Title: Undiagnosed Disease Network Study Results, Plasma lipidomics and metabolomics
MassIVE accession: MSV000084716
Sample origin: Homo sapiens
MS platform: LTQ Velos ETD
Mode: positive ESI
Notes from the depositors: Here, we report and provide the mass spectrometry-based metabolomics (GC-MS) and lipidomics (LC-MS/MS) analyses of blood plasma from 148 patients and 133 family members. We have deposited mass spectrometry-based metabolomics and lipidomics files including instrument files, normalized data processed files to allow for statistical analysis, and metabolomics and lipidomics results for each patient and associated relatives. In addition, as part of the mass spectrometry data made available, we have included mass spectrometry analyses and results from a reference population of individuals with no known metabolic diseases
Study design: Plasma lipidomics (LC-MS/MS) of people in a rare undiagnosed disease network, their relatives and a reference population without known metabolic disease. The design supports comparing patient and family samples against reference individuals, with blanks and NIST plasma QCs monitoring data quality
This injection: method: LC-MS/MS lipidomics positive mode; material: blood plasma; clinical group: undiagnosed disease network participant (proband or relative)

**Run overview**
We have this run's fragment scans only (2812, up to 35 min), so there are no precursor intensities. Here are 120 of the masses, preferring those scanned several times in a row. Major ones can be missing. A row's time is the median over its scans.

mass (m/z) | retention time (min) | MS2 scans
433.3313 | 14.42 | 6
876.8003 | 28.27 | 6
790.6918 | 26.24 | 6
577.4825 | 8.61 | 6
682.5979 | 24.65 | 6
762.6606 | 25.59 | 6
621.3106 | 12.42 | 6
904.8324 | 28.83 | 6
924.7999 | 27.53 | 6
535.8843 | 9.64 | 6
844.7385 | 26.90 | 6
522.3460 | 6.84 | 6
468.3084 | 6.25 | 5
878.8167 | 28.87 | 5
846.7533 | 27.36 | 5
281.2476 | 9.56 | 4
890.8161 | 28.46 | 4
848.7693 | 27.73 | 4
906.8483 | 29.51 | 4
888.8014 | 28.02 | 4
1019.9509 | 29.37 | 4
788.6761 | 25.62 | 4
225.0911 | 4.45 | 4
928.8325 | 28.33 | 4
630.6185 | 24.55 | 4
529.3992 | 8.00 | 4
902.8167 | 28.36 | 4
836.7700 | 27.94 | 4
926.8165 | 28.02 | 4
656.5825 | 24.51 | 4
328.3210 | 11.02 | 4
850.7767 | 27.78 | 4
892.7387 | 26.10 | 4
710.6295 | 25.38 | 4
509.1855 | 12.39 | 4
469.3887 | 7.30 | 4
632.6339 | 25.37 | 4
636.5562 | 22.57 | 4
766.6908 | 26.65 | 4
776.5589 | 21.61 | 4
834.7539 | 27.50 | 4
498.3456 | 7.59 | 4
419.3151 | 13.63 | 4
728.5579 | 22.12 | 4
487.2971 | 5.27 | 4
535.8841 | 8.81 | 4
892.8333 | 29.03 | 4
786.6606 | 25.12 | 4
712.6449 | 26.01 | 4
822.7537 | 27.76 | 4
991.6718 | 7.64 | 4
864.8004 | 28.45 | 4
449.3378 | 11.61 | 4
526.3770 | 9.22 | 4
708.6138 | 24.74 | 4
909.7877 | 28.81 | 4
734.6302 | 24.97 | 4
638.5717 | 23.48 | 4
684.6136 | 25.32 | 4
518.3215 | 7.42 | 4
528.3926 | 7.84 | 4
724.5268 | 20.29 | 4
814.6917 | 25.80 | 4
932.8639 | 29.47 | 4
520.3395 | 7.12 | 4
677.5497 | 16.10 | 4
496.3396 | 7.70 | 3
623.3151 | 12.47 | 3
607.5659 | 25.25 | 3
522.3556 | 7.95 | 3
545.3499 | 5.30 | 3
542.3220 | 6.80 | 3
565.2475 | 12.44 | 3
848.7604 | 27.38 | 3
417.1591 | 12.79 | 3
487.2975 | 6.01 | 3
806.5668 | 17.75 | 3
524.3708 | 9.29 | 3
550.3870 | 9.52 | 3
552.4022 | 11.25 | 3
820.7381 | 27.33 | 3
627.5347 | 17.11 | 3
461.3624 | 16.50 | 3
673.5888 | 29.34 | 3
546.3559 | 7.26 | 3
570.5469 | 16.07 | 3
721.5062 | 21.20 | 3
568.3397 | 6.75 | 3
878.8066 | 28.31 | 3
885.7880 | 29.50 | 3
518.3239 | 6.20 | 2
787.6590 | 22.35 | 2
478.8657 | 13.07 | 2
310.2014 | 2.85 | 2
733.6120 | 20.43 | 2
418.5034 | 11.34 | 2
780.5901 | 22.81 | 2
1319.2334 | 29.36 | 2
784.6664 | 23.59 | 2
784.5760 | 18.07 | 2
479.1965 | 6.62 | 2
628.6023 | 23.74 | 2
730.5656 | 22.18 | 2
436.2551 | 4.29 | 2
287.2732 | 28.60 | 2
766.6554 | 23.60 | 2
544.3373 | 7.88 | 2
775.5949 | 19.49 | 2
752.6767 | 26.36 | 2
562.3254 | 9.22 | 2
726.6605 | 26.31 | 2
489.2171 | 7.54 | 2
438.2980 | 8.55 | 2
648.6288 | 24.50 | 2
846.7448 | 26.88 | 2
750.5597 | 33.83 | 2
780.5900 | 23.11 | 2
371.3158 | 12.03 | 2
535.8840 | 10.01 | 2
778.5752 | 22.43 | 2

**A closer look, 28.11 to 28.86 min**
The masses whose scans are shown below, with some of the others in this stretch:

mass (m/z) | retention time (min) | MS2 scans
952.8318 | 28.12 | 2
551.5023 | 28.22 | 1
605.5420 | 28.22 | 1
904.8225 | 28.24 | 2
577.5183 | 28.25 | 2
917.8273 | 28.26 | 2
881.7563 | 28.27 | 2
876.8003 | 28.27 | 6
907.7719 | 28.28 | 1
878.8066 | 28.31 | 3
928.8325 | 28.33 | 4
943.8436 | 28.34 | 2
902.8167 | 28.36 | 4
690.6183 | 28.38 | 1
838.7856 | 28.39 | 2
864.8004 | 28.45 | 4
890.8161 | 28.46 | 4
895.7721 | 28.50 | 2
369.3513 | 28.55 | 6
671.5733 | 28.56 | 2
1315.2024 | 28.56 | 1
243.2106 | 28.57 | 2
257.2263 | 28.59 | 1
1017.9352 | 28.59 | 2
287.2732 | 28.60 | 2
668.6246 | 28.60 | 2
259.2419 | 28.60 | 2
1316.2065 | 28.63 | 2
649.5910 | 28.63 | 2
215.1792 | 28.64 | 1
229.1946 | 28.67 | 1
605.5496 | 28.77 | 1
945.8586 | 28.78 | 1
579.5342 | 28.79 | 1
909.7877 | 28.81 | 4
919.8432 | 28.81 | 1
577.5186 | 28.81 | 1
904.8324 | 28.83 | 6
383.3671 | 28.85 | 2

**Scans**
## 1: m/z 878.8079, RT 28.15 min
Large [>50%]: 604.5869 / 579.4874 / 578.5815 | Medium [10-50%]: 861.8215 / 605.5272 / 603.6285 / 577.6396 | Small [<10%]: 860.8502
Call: The ion is C55H106NO6+. The selected precursor is its M+2 isotope peak.

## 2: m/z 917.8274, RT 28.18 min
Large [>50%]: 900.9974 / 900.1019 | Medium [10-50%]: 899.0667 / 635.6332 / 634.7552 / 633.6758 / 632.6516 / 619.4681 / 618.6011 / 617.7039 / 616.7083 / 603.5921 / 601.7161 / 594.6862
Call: Best ion formula, uncertain: C57H109N2O6+. Another ion of the same compound would help confirm this.

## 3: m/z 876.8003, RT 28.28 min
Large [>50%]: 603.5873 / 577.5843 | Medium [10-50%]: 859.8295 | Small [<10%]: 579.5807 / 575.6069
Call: Best ion formula, uncertain: C55H106NO6+. A better scan would help confirm this.

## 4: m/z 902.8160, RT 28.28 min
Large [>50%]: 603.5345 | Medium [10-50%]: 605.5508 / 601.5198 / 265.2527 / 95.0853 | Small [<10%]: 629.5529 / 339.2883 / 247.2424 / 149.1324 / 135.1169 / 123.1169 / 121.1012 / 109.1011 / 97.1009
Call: Lipid: TG 54:3 (C57H104O6, [M+NH4]+).
Assigned peaks:
m/z 95.0853 C7H11+
m/z 97.1009 C7H13+
m/z 109.1011 C8H13+
m/z 121.1012 C9H13+
m/z 123.1169 C9H15+
m/z 135.1169 C10H15+
m/z 149.1324 C11H17+
m/z 247.2424 C18H31+
m/z 265.2527 C18H33O+
m/z 601.5198 C39H69O4+
m/z 603.5345 C39H71O4+
m/z 605.5508 C39H73O4+

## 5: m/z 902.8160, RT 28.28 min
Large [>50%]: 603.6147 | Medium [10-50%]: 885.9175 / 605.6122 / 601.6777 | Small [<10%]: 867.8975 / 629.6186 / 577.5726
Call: The ion is C57H108NO6+. A better scan would help confirm this.

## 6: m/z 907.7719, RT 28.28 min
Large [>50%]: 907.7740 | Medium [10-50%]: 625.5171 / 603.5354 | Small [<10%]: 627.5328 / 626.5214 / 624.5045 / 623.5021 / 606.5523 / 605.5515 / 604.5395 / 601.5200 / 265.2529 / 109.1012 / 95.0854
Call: Elutes with scan 4, and together they fit one molecule, C57H104O6, as [M+NH4]+ there and [M+Na]+ here. That would make the ion C57H104NaO6+.
Assigned peaks:
m/z 95.0854 C7H11+
m/z 109.1012 C8H13+
m/z 265.2529 C18H33O+
m/z 601.5200 C39H69O4+
m/z 605.5515 C39H73O4+
m/z 623.5021 C39H68NaO4+
m/z 907.7740 C57H104NaO6+ (precursor)

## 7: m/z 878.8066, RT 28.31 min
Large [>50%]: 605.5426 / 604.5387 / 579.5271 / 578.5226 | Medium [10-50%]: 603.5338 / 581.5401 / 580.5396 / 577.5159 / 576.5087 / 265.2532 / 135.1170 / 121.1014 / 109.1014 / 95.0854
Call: Best ion formula, uncertain: C55H106NO6+. The selected precursor is its M+2 isotope peak.

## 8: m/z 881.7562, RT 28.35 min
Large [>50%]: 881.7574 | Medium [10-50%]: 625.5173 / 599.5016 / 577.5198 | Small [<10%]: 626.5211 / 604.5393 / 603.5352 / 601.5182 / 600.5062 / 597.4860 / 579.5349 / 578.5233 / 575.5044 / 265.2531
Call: Ion C55H102NaO6+, likely [M+Na]+ of C55H102O6; structure open. (p = 0.96). Class: Glycerolipids.
Assigned peaks:
m/z 265.2531 C18H33O+
m/z 575.5044 C37H67O4+
m/z 577.5198 C37H69O4+
m/z 597.4860 C37H66NaO4+
m/z 625.5173 C39H70NaO4+
m/z 881.7574 C55H102NaO6+ (precursor)

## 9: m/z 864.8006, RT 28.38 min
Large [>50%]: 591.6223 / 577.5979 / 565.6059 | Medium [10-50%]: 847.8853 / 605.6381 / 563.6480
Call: The ion is C54H106NO6+. A better scan would help confirm this.

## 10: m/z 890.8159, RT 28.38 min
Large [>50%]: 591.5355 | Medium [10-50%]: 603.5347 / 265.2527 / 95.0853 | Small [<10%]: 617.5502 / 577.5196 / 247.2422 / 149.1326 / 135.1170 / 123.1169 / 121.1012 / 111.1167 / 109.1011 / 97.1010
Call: triacylglycerol; TG 53:2; C56H104O6; [M+NH4]+.
Assigned peaks:
m/z 95.0853 C7H11+
m/z 97.1010 C7H13+
m/z 109.1011 C8H13+
m/z 111.1167 C8H15+
m/z 121.1012 C9H13+
m/z 123.1169 C9H15+
m/z 135.1170 C10H15+
m/z 247.2422 C18H31+
m/z 265.2527 C18H33O+
m/z 577.5196 C37H69O4+
m/z 591.5355 C38H71O4+
m/z 603.5347 C39H71O4+
m/z 617.5502 C40H73O4+

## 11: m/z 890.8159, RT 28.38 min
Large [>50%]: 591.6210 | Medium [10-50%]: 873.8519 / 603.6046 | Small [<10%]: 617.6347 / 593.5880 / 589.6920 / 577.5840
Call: The ion is C56H108NO6+. A better scan would help confirm this.

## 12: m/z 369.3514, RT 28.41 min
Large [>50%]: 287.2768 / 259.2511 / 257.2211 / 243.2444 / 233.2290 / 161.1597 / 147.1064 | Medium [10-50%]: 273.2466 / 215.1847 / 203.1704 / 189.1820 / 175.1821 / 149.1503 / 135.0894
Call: Best ion formula, uncertain: C27H45+. A better scan would help confirm this. Much of the strong signal is not assigned to this ion.

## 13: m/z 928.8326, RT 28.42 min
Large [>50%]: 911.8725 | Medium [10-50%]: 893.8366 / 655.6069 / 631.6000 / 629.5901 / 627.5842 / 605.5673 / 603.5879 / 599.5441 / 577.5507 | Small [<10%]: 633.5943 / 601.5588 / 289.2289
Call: Best ion formula, uncertain: C59H110NO6+.

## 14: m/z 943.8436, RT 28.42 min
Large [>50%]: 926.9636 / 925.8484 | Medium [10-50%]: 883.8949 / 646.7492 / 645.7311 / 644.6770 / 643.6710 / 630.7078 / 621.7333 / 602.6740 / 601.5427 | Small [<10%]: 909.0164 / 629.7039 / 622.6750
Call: Best ion formula, uncertain: C59H111N2O6+. Another ion of the same compound would help confirm this.

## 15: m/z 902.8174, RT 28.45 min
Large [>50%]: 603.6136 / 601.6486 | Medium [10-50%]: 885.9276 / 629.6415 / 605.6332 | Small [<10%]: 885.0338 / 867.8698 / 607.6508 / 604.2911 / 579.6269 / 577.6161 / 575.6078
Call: The ion is C57H108NO6+.

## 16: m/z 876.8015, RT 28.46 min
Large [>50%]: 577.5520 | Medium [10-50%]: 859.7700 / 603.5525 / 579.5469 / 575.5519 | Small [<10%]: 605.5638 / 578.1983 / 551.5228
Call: Appears at about the same time as scan 8, and the two masses fit one molecule, C55H102O6, as [M+Na]+ there and [M+NH4]+ here. That would make the ion C55H106NO6+.

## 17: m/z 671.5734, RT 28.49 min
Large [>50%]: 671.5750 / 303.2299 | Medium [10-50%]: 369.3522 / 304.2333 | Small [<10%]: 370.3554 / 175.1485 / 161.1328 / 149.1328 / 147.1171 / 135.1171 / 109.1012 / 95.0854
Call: Tentatively the lipid CE 18:2 (C45H76O2, [M+Na]+). (p = 0.58).
Assigned peaks:
m/z 147.1171 C11H15+
m/z 161.1328 C12H17+
m/z 303.2299 C18H32NaO2+
m/z 369.3522 C27H45+
m/z 671.5750 C45H76NaO2+ (precursor)

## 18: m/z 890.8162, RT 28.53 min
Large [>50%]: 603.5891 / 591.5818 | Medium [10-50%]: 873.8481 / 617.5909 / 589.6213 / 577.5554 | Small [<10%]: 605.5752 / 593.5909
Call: The ion is C56H108NO6+. A better scan would help confirm this.

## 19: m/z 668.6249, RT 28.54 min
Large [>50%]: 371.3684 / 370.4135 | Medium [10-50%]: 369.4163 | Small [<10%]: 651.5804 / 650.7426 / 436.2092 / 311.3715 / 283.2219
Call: Best ion formula, uncertain: C45H80NO2+. The selected precursor is its M+2 isotope peak.

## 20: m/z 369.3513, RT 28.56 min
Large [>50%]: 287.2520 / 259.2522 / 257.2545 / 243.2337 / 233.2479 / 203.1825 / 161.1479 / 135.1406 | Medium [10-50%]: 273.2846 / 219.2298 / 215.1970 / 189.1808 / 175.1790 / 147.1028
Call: The ion is C27H45+. A better scan would help confirm this. Much of the strong signal is not assigned to this ion.

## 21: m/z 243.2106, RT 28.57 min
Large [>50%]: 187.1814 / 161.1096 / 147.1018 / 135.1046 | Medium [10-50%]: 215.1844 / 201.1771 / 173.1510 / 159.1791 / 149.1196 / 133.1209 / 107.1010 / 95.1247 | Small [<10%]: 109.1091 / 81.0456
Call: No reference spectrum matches. No confident formula.

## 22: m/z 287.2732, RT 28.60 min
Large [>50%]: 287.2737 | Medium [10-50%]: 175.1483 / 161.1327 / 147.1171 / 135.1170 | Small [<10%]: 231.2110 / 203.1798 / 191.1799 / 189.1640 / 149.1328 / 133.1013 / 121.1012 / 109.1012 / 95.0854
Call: The ion is C21H35+. (p = 0.99).
Assigned peaks:
m/z 95.0854 C7H11+
m/z 109.1012 C8H13+
m/z 121.1012 C9H13+
m/z 133.1013 C10H13+
m/z 135.1170 C10H15+
m/z 147.1171 C11H15+
m/z 149.1328 C11H17+
m/z 161.1327 C12H17+
m/z 175.1483 C13H19+
m/z 189.1640 C14H21+
m/z 191.1799 C14H23+
m/z 203.1798 C15H23+
m/z 231.2110 C17H27+
m/z 287.2737 C21H35+ (precursor)

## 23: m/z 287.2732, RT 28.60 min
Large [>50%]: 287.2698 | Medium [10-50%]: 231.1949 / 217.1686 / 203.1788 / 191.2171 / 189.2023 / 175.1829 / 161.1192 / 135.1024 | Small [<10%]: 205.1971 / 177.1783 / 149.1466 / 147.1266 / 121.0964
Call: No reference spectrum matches. No confident formula.

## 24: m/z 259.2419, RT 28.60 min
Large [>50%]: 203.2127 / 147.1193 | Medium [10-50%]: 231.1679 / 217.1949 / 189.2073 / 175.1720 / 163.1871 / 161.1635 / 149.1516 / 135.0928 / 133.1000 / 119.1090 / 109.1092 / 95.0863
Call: The ion is C19H31+. A better scan would help confirm this. Much of the strong signal is not assigned to this ion.

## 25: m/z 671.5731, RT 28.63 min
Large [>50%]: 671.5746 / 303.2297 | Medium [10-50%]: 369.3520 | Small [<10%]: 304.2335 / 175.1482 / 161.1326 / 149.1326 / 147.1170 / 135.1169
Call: [M+Na]+ of C45H76O2. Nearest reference: CE 18:2; the fit is partial. (cholesteryl ester).
Assigned peaks:
m/z 161.1326 C12H17+
m/z 303.2297 C18H32NaO2+
m/z 369.3520 C27H45+
m/z 671.5746 C45H76NaO2+ (precursor)

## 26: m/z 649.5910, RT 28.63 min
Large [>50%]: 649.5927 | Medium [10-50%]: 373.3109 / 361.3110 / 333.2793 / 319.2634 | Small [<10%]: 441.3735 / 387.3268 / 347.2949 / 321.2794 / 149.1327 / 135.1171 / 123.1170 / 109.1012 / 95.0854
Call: Comes out with scan 17, and the two masses fit one molecule, C45H76O2, as [M+Na]+ there and [M+H]+ here. Tentatively the lipid CE 18:2 (C45H76O2, [M+H]+). (p = 0.51).
Assigned peaks:
m/z 95.0854 C7H11+
m/z 109.1012 C8H13+
m/z 123.1170 C9H15+
m/z 135.1171 C10H15+
m/z 149.1327 C11H17+
m/z 319.2634 C21H35O2+
m/z 321.2794 C21H37O2+
m/z 333.2793 C22H37O2+
m/z 347.2949 C23H39O2+
m/z 361.3110 C24H41O2+
m/z 373.3109 C25H41O2+
m/z 387.3268 C26H43O2+
m/z 441.3735 C30H49O2+
m/z 649.5927 C45H77O2+ (precursor)

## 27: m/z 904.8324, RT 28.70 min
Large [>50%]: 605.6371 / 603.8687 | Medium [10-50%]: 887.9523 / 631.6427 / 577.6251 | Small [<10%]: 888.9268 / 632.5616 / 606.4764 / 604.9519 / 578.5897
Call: Best ion formula, uncertain: C57H110NO6+. A better scan would help confirm this.

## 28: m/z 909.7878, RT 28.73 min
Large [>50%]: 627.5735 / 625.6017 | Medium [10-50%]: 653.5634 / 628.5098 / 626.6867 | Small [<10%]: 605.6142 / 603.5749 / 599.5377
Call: Ion C57H106NaO6+, likely [M+Na]+ of C57H106O6; structure open. (p = 0.89). Class: Glycerolipids. A better scan would help confirm this.
Assigned peaks:
m/z 627.5735 C42H75O3+

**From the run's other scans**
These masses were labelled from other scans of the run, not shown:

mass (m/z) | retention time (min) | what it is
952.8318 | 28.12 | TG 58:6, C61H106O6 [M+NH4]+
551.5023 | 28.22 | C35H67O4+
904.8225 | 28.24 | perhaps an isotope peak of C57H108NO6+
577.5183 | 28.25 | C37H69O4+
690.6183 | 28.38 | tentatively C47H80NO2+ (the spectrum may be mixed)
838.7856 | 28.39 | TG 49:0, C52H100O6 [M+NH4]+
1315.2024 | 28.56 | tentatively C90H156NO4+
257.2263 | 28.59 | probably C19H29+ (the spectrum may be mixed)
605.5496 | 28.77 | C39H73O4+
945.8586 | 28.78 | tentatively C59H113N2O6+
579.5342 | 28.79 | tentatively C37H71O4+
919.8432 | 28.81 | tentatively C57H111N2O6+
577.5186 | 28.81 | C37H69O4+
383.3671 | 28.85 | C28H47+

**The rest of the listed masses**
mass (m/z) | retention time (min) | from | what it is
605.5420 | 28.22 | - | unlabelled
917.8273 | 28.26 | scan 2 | tentatively C57H109N2O6+
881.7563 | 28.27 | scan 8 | probably C55H102O6 [M+Na]+
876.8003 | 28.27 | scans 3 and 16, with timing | probably [M+NH4]+ of the molecule that gives 881.7563 (C55H102O6)
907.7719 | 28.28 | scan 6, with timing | probably [M+Na]+ of the molecule that gives 902.8167 (TG 54:3)
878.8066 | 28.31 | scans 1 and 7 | perhaps an isotope peak of C55H106NO6+
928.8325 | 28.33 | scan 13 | tentatively C59H110NO6+
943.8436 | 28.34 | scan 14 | tentatively C59H111N2O6+
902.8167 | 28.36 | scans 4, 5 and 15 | TG 54:3, C57H104O6 [M+NH4]+
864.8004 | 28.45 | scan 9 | probably C54H106NO6+
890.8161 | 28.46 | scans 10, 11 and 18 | TG 53:2, C56H104O6 [M+NH4]+
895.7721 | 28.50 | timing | probably [M+Na]+ of the molecule that gives 890.8161 (TG 53:2)
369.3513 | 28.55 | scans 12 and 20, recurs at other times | tentatively C27H45+ (the spectrum may be mixed) (perhaps background, or a peak's tail)
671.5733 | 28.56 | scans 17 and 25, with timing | probably [M+Na]+ of the molecule that gives 649.5910 (tentatively CE 18:2)
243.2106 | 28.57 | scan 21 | unlabelled
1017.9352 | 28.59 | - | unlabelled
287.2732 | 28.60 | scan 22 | C21H35+
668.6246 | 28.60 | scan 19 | perhaps an isotope peak of C45H80NO2+
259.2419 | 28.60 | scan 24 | probably C19H31+ (the spectrum may be mixed)
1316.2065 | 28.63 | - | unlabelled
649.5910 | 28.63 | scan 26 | tentatively CE 18:2, C45H76O2 [M+H]+
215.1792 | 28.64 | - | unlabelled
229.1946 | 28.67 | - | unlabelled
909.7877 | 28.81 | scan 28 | probably C57H106O6 [M+Na]+
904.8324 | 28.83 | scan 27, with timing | probably [M+NH4]+ of the molecule that gives 909.7877 (C57H106O6)

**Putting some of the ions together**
- At 28.27 min, 2 masses probably come from one molecule, C55H102O6: 881.7563 [M+Na]+ and 876.8003 [M+NH4]+.
- At 28.36 min, 2 masses probably come from one molecule, TG 54:3 (C57H104O6): 902.8167 [M+NH4]+ and 907.7719 [M+Na]+.
- At 28.46 min, 2 masses probably come from one molecule, TG 53:2 (C56H104O6): 890.8161 [M+NH4]+ and 895.7721 [M+Na]+.
- At 28.63 min, 2 masses probably come from one molecule, tentatively CE 18:2 (C45H76O2): 649.5910 [M+H]+ and 671.5733 [M+Na]+.
- At 28.81 min, 2 masses probably come from one molecule, C57H106O6: 909.7877 [M+Na]+ and 904.8324 [M+NH4]+.